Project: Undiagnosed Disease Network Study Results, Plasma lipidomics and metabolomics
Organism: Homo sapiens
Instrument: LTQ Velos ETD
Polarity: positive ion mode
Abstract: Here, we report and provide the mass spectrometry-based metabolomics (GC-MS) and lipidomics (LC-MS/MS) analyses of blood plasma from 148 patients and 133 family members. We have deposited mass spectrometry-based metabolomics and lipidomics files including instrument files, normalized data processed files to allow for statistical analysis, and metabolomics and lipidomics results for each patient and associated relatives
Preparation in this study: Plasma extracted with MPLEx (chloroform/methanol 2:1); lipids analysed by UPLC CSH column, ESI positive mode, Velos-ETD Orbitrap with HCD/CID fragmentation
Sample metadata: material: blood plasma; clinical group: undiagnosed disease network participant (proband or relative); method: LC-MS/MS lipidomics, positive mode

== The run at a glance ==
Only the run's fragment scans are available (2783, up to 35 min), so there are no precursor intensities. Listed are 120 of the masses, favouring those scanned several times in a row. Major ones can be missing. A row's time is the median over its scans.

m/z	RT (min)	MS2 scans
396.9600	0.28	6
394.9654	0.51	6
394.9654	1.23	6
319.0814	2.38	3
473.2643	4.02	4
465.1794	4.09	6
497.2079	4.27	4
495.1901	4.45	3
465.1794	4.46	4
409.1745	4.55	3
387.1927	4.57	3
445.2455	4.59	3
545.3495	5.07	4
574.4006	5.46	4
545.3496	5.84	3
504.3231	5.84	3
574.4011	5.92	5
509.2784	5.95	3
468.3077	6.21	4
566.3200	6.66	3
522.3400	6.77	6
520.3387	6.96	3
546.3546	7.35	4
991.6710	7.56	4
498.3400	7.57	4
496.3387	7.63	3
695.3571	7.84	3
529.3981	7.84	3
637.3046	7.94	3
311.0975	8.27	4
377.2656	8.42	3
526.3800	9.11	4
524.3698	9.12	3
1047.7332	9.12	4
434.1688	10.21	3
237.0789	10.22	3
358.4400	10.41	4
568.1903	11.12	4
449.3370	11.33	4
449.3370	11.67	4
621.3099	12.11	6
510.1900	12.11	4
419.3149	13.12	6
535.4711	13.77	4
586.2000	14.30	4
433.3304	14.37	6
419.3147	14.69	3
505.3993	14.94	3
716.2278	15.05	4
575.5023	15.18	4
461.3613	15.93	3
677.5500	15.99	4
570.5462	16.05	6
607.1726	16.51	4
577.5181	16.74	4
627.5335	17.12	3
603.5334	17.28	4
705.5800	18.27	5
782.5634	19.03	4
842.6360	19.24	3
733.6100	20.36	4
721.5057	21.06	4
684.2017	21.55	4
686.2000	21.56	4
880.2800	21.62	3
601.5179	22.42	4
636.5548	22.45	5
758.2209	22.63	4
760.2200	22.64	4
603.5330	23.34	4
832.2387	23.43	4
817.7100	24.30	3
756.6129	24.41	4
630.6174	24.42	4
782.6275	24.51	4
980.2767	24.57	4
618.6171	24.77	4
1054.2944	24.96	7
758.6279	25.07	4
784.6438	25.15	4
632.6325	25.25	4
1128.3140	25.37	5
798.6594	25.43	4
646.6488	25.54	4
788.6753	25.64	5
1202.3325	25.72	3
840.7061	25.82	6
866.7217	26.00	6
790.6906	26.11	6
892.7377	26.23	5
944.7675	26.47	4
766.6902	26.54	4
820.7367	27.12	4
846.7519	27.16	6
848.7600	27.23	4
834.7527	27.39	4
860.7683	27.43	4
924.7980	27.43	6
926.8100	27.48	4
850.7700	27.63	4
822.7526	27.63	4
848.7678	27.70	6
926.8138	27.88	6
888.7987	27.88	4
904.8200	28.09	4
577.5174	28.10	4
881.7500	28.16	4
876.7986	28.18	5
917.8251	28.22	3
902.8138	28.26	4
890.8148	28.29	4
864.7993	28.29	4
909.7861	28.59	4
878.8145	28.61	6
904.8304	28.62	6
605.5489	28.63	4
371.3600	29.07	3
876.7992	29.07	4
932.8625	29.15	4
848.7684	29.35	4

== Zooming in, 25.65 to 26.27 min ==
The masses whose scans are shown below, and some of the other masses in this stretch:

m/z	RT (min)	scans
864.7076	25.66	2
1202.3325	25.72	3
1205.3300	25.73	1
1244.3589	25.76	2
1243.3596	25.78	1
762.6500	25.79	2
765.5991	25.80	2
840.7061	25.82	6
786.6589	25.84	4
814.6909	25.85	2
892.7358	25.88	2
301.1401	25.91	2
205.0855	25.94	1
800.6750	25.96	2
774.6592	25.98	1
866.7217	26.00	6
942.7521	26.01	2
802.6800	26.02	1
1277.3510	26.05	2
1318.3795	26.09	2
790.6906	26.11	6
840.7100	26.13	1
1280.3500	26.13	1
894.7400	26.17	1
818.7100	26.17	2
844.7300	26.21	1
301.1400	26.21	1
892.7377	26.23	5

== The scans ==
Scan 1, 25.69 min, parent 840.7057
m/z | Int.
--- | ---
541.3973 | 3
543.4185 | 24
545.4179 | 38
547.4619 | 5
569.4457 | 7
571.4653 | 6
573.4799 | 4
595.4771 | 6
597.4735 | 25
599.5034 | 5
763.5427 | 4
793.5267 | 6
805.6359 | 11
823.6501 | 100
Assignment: Ion formula C53H94NO6+; adduct and structure open. Much of the strong signal is not assigned to this ion.

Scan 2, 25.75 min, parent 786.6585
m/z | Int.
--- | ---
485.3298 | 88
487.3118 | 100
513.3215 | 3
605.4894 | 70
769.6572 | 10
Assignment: Ion formula C49H88NO6+; adduct and structure open. This scan alone may not settle the call. Much of the strong signal is not assigned to this ion.

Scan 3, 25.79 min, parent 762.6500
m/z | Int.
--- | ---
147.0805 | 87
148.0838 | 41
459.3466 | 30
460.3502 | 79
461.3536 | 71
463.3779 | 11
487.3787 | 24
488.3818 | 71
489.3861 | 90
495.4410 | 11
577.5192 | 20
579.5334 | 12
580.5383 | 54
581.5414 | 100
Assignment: No formula scored well. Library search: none.

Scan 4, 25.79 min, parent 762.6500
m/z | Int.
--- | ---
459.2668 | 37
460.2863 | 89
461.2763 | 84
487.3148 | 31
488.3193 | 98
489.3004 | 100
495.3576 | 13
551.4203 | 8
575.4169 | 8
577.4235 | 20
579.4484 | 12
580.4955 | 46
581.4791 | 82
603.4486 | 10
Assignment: Best ion formula, uncertain: C47H86NO6+. What was isolated is the M+2 isotope of that ion.

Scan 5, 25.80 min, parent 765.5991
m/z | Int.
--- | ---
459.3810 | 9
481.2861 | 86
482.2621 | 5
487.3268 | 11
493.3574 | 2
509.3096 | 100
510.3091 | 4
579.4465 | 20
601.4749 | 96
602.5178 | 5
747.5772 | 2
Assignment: Ion formula C47H82NaO6+; adduct and structure open. This scan alone may not settle the call. Much of the strong signal is not assigned to this ion.

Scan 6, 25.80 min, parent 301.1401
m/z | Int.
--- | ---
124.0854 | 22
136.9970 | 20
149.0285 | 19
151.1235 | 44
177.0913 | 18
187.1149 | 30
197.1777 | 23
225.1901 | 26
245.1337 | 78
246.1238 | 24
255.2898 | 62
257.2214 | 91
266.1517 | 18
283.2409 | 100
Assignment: Best ion formula, uncertain: C16H22NaO4+. This scan alone may not settle the call. Much of the strong signal is not assigned to this ion.

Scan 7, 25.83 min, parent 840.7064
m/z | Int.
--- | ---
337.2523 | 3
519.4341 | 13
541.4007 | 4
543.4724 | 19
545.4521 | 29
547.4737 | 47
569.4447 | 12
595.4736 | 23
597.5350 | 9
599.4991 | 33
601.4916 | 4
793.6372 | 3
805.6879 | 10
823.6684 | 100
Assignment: Ion formula C53H94NO6+; adduct and structure open.

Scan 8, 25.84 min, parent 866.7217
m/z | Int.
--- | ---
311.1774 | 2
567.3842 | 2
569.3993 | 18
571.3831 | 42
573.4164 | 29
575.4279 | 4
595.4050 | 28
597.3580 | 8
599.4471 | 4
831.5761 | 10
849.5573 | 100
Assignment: Best ion formula, uncertain: C55H96NO6+. Much of the strong signal is not assigned to this ion.

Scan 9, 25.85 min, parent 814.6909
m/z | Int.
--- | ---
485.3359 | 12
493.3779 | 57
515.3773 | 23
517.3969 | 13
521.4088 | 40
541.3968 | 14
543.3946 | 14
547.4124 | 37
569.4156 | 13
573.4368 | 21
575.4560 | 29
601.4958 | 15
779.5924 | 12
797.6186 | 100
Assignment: Best ion formula, uncertain: C51H92NO6+. Much of the strong signal is not assigned to this ion.

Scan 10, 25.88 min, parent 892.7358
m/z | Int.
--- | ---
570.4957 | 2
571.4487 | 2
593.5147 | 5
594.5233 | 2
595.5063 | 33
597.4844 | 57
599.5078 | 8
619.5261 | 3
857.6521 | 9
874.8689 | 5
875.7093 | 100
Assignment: Best ion formula, uncertain: C57H98NO6+.
Peak assignments:
593.5147 C37H69O5+
595.5063 C40H67O3+
875.7093 C57H95O6+

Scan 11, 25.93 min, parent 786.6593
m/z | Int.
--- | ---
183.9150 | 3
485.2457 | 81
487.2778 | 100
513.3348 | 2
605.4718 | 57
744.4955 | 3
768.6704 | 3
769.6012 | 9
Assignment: Ion formula C49H88NO6+; adduct and structure open. This scan alone may not settle the call. Much of the strong signal is not assigned to this ion.

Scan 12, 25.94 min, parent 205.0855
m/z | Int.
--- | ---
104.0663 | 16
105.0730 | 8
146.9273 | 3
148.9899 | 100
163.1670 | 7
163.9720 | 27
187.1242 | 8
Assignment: Ion formula C12H13O3+; adduct and structure open. This scan alone may not settle the call. Much of the strong signal is not assigned to this ion.

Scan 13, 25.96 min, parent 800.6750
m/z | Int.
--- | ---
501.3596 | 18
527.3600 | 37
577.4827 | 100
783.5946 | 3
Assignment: Best ion formula, uncertain: C50H90NO6+.
Peak assignments:
577.4827 C36H65O5+

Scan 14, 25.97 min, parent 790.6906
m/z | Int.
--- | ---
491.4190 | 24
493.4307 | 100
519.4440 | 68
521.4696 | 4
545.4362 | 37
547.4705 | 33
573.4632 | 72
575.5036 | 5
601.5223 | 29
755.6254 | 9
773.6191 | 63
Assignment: Ion formula C49H92NO6+; adduct and structure open.

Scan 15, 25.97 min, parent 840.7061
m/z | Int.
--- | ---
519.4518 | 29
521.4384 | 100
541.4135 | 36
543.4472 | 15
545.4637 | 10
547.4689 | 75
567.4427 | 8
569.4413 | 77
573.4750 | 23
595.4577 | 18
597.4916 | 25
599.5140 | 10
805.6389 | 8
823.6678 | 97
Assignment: Best ion formula, uncertain: C53H94NO6+.

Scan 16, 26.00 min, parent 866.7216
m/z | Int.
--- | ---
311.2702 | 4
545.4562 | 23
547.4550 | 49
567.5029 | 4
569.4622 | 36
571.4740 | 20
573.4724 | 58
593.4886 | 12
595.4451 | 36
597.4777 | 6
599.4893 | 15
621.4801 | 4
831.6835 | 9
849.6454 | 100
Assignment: Ion formula C55H96NO6+; adduct and structure open.

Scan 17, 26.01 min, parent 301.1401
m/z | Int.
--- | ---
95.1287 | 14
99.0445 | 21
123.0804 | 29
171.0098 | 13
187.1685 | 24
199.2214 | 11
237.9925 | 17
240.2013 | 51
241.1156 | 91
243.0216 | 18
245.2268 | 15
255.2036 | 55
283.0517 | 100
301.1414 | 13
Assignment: Ion formula C16H22NaO4+; adduct and structure open. Another ion of the same compound would help confirm this. Much of the strong signal is not assigned to this ion.

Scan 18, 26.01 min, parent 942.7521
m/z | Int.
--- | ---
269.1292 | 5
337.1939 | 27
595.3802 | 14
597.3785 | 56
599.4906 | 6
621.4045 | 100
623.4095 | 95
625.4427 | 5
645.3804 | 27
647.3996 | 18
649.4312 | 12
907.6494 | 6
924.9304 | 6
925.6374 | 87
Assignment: Best ion formula, uncertain: C61H100NO6+. Much of the strong signal is not assigned to this ion.

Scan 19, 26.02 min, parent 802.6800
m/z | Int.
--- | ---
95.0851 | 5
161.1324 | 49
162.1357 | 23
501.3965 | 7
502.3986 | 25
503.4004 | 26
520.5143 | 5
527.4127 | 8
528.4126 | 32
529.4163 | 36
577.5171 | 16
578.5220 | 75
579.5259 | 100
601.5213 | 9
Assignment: Best ion formula, uncertain: C50H90NO6+. What was isolated is the M+2 isotope of that ion.

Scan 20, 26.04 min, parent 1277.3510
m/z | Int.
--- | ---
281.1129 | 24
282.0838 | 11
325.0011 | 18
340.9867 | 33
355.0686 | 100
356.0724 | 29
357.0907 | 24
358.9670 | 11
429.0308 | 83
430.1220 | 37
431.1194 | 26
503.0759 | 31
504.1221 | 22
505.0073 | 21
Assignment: Reads as siloxane background ion. This scan alone may not settle the call. (p = 0.93)

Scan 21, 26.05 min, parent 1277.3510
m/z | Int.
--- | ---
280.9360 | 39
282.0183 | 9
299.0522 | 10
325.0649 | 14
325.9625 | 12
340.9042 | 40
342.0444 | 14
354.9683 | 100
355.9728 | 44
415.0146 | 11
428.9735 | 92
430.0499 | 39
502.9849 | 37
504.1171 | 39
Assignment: Reads as siloxane background ion. This scan alone may not settle the call. (p = 0.93)

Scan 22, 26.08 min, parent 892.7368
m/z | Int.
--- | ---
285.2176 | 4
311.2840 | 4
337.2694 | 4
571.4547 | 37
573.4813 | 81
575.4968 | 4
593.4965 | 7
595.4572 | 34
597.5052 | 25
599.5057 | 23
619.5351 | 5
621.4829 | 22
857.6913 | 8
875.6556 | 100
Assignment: Ion formula C57H98NO6+; adduct and structure open. Much of the strong signal is not assigned to this ion.

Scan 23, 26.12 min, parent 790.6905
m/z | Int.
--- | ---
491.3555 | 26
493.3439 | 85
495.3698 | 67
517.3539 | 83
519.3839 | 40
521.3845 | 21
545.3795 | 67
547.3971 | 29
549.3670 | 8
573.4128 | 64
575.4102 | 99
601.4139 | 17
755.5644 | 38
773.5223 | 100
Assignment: Best ion formula, uncertain: C49H92NO6+. This scan alone may not settle the call. Much of the strong signal is not assigned to this ion.

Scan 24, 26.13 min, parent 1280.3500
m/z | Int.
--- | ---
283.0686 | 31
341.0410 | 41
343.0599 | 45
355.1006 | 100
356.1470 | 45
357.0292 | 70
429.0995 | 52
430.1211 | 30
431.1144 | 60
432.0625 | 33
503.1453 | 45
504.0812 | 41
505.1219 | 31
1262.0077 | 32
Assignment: Reads as siloxane background ion. This scan alone may not settle the call. (p = 0.93)

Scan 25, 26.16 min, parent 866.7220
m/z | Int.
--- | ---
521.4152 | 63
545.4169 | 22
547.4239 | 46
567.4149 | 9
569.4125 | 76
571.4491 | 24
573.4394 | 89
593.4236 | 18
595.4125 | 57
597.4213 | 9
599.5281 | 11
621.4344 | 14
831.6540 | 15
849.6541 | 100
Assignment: Best ion formula, uncertain: C55H96NO6+.

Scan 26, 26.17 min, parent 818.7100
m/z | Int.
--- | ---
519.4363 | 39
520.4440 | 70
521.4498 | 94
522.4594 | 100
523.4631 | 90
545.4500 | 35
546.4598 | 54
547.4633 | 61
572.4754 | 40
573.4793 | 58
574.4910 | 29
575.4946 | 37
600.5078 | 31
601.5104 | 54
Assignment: Best ion formula, uncertain: C51H94NO6+. What was isolated is the M+2 isotope of that ion.

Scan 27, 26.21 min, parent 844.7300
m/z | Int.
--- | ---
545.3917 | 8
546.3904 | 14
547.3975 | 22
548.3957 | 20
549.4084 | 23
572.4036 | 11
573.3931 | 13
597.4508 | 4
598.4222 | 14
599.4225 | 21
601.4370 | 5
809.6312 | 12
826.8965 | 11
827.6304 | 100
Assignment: Best ion formula, uncertain: C53H96NO6+. What was isolated is the M+2 isotope of that ion.

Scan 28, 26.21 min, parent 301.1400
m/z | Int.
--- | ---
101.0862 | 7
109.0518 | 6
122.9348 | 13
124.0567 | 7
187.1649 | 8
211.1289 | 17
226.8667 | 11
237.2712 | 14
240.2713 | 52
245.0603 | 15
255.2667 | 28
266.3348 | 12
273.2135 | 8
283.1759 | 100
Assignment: Best ion formula, uncertain: C16H22NaO4+. This scan alone may not settle the call. Much of the strong signal is not assigned to this ion.

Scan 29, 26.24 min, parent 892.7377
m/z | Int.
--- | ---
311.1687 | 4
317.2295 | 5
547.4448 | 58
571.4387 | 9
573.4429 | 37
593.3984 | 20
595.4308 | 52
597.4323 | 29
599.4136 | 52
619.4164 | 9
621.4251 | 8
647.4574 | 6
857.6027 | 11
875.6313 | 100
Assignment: Best ion formula, uncertain: C57H98NO6+. Much of the strong signal is not assigned to this ion.

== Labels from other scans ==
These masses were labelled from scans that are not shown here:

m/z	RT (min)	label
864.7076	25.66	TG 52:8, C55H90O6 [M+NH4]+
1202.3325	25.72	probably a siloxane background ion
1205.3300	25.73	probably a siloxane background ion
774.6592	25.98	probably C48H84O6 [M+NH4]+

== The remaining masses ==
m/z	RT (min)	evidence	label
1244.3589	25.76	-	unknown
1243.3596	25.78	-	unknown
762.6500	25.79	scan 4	perhaps an isotope peak of C47H86NO6+
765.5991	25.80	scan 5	probably C47H82NaO6+ (the spectrum may be mixed)
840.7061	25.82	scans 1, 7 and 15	probably C53H94NO6+ (the spectrum may be mixed)
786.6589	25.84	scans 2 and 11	probably C49H88NO6+ (the spectrum may be mixed)
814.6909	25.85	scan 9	tentatively C51H92NO6+ (the spectrum may be mixed)
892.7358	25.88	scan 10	tentatively C57H98NO6+
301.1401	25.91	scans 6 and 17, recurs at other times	tentatively C16H22NaO4+ (the spectrum may be mixed) (perhaps background, or a peak's tail)
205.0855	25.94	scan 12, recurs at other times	probably C12H13O3+ (the spectrum may be mixed) (perhaps background, or a peak's tail)
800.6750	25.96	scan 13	tentatively C50H90NO6+
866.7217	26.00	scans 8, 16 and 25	tentatively C55H96NO6+ (the spectrum may be mixed)
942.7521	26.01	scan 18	tentatively C61H100NO6+ (the spectrum may be mixed)
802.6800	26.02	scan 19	perhaps an isotope peak of C50H90NO6+
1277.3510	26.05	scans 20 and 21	probably a siloxane background ion
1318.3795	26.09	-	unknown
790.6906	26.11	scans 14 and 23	probably C49H92NO6+
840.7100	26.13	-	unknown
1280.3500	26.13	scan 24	probably a siloxane background ion
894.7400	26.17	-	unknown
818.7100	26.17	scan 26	perhaps an isotope peak of C51H94NO6+
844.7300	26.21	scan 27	perhaps an isotope peak of C53H96NO6+
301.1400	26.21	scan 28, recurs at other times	tentatively C16H22NaO4+ (the spectrum may be mixed) (perhaps background, or a peak's tail)
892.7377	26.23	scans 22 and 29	probably C57H98NO6+ (the spectrum may be mixed)